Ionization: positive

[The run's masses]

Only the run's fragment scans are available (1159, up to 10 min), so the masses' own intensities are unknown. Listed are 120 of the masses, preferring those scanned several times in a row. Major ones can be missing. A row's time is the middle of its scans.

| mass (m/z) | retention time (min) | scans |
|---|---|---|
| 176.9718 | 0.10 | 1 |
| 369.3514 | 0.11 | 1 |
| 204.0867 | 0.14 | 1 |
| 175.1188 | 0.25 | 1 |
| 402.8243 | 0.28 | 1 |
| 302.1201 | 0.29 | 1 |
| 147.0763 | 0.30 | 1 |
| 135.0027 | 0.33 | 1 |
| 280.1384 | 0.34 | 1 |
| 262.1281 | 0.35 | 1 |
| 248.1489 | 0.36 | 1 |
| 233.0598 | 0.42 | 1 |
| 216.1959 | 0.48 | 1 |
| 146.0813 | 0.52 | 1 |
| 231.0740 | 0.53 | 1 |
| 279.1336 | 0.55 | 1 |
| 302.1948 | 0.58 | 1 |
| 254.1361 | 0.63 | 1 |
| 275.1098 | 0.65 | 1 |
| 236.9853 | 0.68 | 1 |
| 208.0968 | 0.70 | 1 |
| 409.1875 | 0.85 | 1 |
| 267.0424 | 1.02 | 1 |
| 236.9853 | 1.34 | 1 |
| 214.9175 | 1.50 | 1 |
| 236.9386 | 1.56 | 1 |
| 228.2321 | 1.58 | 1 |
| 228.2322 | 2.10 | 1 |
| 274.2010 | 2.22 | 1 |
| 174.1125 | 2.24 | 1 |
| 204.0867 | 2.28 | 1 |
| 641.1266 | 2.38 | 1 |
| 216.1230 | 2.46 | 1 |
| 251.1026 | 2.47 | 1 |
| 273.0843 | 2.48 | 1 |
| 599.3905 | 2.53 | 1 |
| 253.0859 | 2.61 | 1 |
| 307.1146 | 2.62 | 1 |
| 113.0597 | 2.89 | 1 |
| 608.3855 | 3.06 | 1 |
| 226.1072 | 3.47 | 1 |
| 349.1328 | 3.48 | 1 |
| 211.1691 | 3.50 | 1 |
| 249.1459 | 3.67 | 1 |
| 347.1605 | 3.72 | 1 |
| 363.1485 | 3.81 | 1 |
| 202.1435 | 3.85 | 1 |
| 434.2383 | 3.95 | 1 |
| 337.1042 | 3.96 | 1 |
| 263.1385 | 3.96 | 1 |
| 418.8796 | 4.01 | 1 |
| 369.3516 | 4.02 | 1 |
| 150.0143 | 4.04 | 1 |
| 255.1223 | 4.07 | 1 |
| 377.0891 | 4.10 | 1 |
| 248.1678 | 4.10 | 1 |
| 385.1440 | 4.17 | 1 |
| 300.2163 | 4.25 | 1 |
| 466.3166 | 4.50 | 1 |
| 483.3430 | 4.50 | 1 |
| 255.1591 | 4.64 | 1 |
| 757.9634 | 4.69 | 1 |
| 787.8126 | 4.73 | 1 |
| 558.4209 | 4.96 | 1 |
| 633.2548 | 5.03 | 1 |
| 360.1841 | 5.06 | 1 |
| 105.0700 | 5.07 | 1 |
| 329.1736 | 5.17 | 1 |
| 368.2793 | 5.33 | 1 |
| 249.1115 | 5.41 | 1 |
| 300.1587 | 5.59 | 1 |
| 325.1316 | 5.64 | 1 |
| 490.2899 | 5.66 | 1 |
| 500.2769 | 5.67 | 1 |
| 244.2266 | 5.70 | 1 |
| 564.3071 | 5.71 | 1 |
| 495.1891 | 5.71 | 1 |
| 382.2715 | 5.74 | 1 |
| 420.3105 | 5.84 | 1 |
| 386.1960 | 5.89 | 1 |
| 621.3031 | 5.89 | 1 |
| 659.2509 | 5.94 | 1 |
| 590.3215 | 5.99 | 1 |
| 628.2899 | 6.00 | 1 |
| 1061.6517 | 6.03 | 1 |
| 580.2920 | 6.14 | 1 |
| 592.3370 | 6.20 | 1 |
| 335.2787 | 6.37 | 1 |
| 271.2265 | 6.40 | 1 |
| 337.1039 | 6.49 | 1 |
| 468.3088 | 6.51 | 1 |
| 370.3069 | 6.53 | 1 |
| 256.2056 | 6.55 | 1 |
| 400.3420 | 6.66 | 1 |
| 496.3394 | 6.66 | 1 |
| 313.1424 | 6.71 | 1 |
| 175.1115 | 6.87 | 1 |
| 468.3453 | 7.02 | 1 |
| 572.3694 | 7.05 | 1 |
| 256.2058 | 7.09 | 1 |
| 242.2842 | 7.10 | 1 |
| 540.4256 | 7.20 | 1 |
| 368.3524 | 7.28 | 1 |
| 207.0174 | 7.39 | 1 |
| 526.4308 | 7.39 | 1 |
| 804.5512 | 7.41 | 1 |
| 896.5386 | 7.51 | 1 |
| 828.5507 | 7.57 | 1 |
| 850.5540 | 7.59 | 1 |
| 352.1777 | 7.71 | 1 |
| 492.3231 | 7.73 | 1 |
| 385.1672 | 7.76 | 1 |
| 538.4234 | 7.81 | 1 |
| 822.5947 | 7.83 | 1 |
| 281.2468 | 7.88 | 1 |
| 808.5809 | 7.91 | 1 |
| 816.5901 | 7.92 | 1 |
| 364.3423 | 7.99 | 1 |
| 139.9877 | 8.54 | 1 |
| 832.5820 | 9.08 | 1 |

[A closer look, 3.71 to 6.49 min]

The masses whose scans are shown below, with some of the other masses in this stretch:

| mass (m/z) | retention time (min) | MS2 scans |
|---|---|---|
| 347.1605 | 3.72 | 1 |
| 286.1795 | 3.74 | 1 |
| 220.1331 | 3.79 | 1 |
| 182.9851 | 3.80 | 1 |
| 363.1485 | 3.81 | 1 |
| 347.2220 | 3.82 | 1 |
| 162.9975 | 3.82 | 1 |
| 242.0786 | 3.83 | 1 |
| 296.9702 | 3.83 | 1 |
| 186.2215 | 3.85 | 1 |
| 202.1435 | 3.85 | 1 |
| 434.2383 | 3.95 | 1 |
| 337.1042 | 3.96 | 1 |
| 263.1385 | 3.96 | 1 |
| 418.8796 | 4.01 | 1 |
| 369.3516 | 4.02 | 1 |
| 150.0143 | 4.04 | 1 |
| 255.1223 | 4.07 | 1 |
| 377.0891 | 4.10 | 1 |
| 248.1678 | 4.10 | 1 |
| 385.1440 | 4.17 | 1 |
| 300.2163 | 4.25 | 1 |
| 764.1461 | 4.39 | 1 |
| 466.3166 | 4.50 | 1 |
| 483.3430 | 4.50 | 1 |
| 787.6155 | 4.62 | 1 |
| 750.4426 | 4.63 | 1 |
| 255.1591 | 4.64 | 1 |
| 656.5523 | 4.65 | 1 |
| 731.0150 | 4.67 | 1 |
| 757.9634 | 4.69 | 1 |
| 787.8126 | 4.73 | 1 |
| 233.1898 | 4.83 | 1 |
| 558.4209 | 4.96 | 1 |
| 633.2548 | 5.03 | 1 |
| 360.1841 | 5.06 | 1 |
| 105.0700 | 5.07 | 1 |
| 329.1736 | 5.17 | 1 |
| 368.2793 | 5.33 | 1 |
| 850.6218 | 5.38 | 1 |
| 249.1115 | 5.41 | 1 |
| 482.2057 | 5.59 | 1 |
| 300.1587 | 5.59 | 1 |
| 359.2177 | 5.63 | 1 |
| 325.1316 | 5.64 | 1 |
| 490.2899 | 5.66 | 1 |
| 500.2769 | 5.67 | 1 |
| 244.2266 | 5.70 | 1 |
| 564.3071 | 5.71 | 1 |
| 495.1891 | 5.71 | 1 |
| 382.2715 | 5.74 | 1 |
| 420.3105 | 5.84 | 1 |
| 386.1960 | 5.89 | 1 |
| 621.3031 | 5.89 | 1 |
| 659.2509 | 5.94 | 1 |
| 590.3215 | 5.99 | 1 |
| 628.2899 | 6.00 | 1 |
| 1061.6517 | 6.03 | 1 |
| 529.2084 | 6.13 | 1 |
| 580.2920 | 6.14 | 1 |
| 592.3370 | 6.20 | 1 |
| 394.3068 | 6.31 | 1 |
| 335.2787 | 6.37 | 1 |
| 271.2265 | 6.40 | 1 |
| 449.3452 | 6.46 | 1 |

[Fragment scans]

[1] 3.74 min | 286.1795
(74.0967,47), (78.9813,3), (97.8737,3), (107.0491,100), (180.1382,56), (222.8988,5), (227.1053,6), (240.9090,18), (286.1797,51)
Likely formula C18H23NO2 ([M+H]+, ion C18H24NO2+). (p = 0.83).
Chance of each structure for C18H23NO2 [M+H]+:
4-[[4-[(2-methylpropylamino)methyl]phenoxy]methyl]phenol, CC(C)CNCc1ccc(OCc2ccc(O)cc2)cc1: 0.11
4-[[2-[(2-methylpropylamino)methyl]phenoxy]methyl]phenol, CC(C)CNCc1ccccc1OCc1ccc(O)cc1: 0.05
4-[[2-[(tert-butylamino)methyl]phenoxy]methyl]phenol, CC(C)(C)NCc1ccccc1OCc1ccc(O)cc1: 0.03
not listed: 0.81

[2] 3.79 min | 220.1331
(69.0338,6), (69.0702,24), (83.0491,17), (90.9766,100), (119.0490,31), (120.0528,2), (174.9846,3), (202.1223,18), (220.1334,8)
Neutral losses: H2O to 202.1223. Likely formula C13H17NO2 ([M+H]+, ion C13H18NO2+). Much of the strong signal is not assigned to this ion.

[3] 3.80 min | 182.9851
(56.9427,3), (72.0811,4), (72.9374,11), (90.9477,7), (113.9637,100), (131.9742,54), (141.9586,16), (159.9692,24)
Reads as inorganic or metal-containing ion. (p = 0.80)

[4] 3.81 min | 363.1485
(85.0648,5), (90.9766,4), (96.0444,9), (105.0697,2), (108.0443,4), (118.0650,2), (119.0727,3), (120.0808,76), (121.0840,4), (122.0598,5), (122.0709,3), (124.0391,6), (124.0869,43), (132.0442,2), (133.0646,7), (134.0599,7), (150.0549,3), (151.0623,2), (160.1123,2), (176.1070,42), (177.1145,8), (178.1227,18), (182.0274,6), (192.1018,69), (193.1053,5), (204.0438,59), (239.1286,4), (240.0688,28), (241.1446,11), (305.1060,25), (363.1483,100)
Likely formula C17H22N4O3S ([M+H]+, ion C17H23N4O3S+). (p = 0.71). Likely class: Benzene and substituted derivatives.
Chance of each structure for C17H22N4O3S [M+H]+:
CC(=O)CC(C)Nc1ccc(S(=O)(=O)Nc2nc(C)cc(C)n2)cc1 (in silico): 0.08
CCC(=O)C(C)Nc1ccc(S(=O)(=O)Nc2nc(C)cc(C)n2)cc1 (in silico): 0.03
not listed: 0.89

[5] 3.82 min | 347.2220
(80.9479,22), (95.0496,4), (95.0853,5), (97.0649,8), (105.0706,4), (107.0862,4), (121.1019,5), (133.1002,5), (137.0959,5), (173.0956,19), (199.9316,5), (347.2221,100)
Ion formula probably C21H31O4+. (p = 0.83).
Chance of each structure for C21H30O4 [M+H]+:
UNII-5TTW07O3PA, CC12CCC(=O)C=C1CCC1C2C(=O)CC2(C)C(C(O)CO)CCC12: 0.38
CC(O)C1(O)CCC2C3CCC4=CC(=O)CCC4(C)C3C(=O)CC21C: 0.04
not listed: 0.58

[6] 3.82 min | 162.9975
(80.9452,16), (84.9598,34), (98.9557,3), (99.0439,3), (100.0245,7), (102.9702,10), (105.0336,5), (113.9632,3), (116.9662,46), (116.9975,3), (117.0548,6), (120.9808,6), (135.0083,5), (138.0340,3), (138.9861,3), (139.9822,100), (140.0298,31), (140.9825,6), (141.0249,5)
Reads as inorganic or metal-containing ion. This scan alone may not settle the call. (p = 0.76)

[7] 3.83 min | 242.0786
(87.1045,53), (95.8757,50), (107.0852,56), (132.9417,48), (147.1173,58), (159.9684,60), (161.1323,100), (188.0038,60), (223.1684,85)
Ion formula probably C12H13NNaO3+. This ion alone may not settle the call.

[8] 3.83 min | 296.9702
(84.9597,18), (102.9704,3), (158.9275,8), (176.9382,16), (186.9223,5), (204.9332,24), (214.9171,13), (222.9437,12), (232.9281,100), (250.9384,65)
Reads as inorganic or metal-containing ion. (p = 0.80)

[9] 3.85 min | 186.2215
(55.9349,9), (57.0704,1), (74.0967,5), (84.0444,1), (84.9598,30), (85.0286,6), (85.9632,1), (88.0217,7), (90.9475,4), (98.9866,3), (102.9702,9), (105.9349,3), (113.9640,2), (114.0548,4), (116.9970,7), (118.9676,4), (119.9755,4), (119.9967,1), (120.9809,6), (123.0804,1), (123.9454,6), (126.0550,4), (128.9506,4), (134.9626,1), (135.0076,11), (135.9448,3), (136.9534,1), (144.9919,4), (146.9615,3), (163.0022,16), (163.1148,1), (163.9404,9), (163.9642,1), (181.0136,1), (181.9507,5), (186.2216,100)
Ion formula probably C12H28N+. This spectrum alone may not be enough to confirm it.

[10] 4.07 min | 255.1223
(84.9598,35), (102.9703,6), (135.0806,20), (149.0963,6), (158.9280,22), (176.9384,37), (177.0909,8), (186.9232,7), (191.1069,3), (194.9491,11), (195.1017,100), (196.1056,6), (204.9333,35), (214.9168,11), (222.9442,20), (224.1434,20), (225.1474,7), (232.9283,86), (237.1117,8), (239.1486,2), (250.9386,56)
Neutral losses: C2H4O2 to 195.1017. Ion formula probably C13H19O5+. This ion alone may not settle the call.

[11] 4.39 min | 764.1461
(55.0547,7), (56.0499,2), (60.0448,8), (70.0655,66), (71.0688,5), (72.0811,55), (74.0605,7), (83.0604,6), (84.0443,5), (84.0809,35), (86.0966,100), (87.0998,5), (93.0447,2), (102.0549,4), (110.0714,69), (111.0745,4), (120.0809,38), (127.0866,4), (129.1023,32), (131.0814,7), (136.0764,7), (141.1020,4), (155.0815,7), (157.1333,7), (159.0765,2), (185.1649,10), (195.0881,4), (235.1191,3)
Low-mass fragments fit 120.0809 C8H10N+, 110.0714 C5H8N3+, 86.0966 C5H12N+, 72.0811 C4H10N+, 70.0655 C4H8N+. Possible markers: 120.0809 (phenylalanine immonium), 110.0714 (histidine immonium), 86.0966 (leucine or isoleucine immonium).

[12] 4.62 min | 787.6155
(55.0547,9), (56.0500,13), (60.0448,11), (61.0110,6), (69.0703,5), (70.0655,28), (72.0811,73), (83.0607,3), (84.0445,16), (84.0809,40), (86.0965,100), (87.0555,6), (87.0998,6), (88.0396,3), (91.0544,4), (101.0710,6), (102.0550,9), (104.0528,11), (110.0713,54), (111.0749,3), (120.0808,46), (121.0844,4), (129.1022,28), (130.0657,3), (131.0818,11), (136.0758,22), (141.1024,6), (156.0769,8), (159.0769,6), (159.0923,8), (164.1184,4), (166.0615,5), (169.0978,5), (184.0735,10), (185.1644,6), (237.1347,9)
Low-mass fragments fit 120.0808 C8H10N+, 110.0713 C5H8N3+, 86.0965 C5H12N+, 84.0809 C5H10N+, 72.0811 C4H10N+. Possible markers: 120.0808 (phenylalanine immonium), 110.0713 (histidine immonium), 84.0809 (lysine or pipecolate immonium).

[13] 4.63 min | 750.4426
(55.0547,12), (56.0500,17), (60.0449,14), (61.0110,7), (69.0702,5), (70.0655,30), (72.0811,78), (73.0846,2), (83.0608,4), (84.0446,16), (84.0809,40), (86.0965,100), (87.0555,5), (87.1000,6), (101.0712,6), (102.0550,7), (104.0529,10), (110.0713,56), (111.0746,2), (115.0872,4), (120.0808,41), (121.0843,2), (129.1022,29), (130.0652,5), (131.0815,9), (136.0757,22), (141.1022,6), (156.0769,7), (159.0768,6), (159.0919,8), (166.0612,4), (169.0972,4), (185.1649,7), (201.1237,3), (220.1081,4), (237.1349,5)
Low-mass fragments fit 120.0808 C8H10N+, 110.0713 C5H8N3+, 86.0965 C5H12N+, 84.0809 C5H10N+, 72.0811 C4H10N+. Possible markers: 120.0808 (phenylalanine immonium), 110.0713 (histidine immonium), 86.0965 (leucine or isoleucine immonium).

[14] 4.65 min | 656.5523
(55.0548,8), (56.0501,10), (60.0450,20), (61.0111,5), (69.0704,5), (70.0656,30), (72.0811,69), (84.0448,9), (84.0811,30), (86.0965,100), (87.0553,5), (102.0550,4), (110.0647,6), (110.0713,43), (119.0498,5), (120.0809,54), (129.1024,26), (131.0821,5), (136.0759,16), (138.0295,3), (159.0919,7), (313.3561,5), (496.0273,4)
Low-mass fragments fit 120.0809 C8H10N+, 110.0713 C5H8N3+, 86.0965 C5H12N+, 72.0811 C4H10N+, 70.0656 C4H8N+. Possible markers: 120.0809 (phenylalanine immonium), 110.0713 (histidine immonium), 86.0965 (leucine or isoleucine immonium).

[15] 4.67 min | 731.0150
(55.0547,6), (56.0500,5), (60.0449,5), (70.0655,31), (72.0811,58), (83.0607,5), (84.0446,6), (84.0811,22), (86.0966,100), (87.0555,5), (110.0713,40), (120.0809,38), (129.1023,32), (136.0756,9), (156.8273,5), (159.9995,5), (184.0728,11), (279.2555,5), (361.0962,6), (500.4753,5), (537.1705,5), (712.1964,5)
Low-mass fragments fit 129.1023 C6H13N2O+, 120.0809 C8H10N+, 110.0713 C5H8N3+, 86.0966 C5H12N+, 72.0811 C4H10N+. Possible markers: 120.0809 (phenylalanine immonium), 110.0713 (histidine immonium).

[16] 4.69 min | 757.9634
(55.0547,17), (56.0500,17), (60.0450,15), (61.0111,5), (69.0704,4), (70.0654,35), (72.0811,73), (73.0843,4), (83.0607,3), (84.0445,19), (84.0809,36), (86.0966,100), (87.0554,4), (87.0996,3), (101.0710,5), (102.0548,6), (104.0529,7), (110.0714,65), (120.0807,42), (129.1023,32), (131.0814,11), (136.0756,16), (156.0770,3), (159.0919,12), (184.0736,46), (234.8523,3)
Low-mass fragments fit 120.0807 C8H10N+, 110.0714 C5H8N3+, 86.0966 C5H12N+, 84.0809 C5H10N+, 72.0811 C4H10N+. Possible markers: 120.0807 (phenylalanine immonium), 110.0714 (histidine immonium), 84.0809 (lysine or pipecolate immonium).

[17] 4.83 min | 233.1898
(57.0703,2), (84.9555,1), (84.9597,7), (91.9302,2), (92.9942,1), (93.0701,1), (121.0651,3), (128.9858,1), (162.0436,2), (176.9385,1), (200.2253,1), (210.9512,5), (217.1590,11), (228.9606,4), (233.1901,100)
Low-mass fragments fit 121.0651 C8H9O+, 93.0701 C7H9+, 57.0703 C4H9+.

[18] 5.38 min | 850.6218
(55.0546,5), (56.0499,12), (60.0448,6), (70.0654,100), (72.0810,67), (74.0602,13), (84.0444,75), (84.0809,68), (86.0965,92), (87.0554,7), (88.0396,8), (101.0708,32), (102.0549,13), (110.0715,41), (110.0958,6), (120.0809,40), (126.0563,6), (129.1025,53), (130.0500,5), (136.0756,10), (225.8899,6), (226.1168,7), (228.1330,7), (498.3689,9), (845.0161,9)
Low-mass fragments fit 86.0965 C5H12N+, 84.0809 C5H10N+, 84.0444 C4H6NO+, 72.0810 C4H10N+, 70.0654 C4H8N+. Possible markers: 86.0965 (leucine or isoleucine immonium), 84.0809 (lysine or pipecolate immonium), 84.0444 (glutamate or glutamine fragment).

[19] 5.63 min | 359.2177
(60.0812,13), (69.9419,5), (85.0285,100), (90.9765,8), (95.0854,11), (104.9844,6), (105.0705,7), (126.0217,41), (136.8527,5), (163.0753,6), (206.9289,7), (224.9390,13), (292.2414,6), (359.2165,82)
Low-mass fragments fit 105.0705 C8H9+, 95.0854 C7H11+, 85.0285 C4H5O2+, 60.0812 C3H10N+. Possible markers: 85.0285 (the acylcarnitine marker).

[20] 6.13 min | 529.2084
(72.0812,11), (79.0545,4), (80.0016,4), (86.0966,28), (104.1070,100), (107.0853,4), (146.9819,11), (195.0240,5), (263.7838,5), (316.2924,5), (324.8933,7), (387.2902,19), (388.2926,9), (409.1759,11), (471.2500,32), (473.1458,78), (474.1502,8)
Neutral losses: C4H8 to 473.1458. Low-mass fragments fit 104.1070 C5H14NO+, 86.0966 C5H12N+, 72.0812 C4H10N+. Possible markers: 104.1070 (choline), 86.0966 (leucine or isoleucine immonium).

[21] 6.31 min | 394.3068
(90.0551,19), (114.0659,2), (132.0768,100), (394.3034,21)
Likely formula C22H39N3O3 ([M+H]+, ion C22H40N3O3+). This scan alone may not settle the call. (p = 0.87)

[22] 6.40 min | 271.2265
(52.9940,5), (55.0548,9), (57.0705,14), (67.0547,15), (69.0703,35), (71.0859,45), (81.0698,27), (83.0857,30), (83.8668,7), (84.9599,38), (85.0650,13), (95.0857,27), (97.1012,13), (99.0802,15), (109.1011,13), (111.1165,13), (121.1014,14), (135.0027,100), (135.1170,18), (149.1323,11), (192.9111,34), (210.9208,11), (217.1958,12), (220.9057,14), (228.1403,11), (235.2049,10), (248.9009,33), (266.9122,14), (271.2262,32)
Neutral losses: 2 H2O to 235.2049, 3 H2O to 217.1958. The ion is C16H31O3+. This scan alone may not settle the call. (p = 0.95)

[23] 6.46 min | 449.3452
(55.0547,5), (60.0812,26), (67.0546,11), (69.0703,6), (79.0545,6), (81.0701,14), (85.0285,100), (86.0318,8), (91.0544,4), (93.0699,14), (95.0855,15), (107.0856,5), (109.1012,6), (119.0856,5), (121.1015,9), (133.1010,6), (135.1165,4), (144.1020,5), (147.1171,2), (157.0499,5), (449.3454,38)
Low-mass fragments fit 95.0855 C7H11+, 93.0699 C7H9+, 85.0285 C4H5O2+, 81.0701 C6H9+, 60.0812 C3H10N+. Possible markers: 85.0285 (the acylcarnitine marker).

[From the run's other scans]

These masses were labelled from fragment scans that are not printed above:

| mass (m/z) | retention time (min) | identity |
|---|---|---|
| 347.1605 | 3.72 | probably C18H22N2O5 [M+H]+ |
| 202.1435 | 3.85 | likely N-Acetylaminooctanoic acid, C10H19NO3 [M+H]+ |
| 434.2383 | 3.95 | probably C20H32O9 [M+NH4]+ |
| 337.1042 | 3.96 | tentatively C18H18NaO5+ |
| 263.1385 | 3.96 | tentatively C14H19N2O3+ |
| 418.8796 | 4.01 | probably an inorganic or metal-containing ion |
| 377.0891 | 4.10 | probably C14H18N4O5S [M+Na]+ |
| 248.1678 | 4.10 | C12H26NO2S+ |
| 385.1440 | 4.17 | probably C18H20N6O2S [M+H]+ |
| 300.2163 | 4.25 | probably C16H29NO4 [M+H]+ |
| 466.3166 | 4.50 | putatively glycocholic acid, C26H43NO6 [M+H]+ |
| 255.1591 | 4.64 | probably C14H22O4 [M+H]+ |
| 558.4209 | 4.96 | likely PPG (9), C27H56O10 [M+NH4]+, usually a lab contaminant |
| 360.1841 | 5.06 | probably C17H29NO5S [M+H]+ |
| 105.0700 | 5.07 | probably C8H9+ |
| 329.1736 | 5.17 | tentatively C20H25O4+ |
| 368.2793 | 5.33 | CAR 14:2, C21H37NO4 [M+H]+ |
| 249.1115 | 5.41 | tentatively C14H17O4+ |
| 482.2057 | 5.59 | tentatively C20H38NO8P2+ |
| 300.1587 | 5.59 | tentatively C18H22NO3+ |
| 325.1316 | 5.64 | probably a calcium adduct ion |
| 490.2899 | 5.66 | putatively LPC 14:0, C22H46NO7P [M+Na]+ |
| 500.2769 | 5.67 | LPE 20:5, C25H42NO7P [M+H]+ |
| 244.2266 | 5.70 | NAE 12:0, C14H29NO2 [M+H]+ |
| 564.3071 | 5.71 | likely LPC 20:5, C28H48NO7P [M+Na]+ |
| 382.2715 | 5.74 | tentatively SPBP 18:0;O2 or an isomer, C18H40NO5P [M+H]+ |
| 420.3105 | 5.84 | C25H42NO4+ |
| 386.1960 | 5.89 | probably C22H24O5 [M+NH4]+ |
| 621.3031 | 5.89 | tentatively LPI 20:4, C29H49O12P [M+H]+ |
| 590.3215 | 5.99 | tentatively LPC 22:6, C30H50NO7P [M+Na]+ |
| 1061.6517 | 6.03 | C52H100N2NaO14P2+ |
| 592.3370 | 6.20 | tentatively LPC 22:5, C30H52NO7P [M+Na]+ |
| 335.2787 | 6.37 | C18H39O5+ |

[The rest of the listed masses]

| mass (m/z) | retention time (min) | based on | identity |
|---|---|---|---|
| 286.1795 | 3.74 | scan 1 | probably C18H23NO2 [M+H]+ |
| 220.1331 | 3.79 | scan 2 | probably C13H17NO2 [M+H]+ (the spectrum may be mixed) |
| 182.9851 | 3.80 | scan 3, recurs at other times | probably an inorganic or metal-containing ion (perhaps background, or a peak's tail) |
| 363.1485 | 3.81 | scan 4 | probably C17H22N4O3S [M+H]+ |
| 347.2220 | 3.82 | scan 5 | tentatively C21H31O4+ |
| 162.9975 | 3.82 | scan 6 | probably an inorganic or metal-containing ion |
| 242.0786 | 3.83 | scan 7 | tentatively C12H13NNaO3+ |
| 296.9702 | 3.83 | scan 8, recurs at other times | probably an inorganic or metal-containing ion (perhaps background, or a peak's tail) |
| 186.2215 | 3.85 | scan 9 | tentatively C12H28N+ |
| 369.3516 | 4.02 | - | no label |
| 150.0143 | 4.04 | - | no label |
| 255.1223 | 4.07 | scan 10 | tentatively C13H19O5+ |
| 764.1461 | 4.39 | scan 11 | no label |
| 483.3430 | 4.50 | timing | probably [M+NH4]+ of the molecule that gives 466.3166 (putatively glycocholic acid) |
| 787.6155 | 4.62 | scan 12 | no label |
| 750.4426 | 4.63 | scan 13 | no label |
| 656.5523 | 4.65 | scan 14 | no label |
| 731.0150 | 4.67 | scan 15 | no label |
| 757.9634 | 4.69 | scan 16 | no label |
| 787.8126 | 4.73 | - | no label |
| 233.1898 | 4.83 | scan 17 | no label |
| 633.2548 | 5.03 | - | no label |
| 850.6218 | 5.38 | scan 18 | no label |
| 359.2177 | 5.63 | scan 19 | no label |
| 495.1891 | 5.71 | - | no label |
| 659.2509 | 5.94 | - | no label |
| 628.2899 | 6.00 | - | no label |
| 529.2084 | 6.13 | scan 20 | no label |
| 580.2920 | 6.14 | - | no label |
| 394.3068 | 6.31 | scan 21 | probably C22H39N3O3 [M+H]+ |
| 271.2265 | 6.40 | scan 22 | probably C16H31O3+ |
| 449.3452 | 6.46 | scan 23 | no label |

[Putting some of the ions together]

- At 4.50 min, 2 masses probably come from one molecule, putatively glycocholic acid (C26H43NO6): 466.3166 [M+H]+ and 483.3430 [M+NH4]+.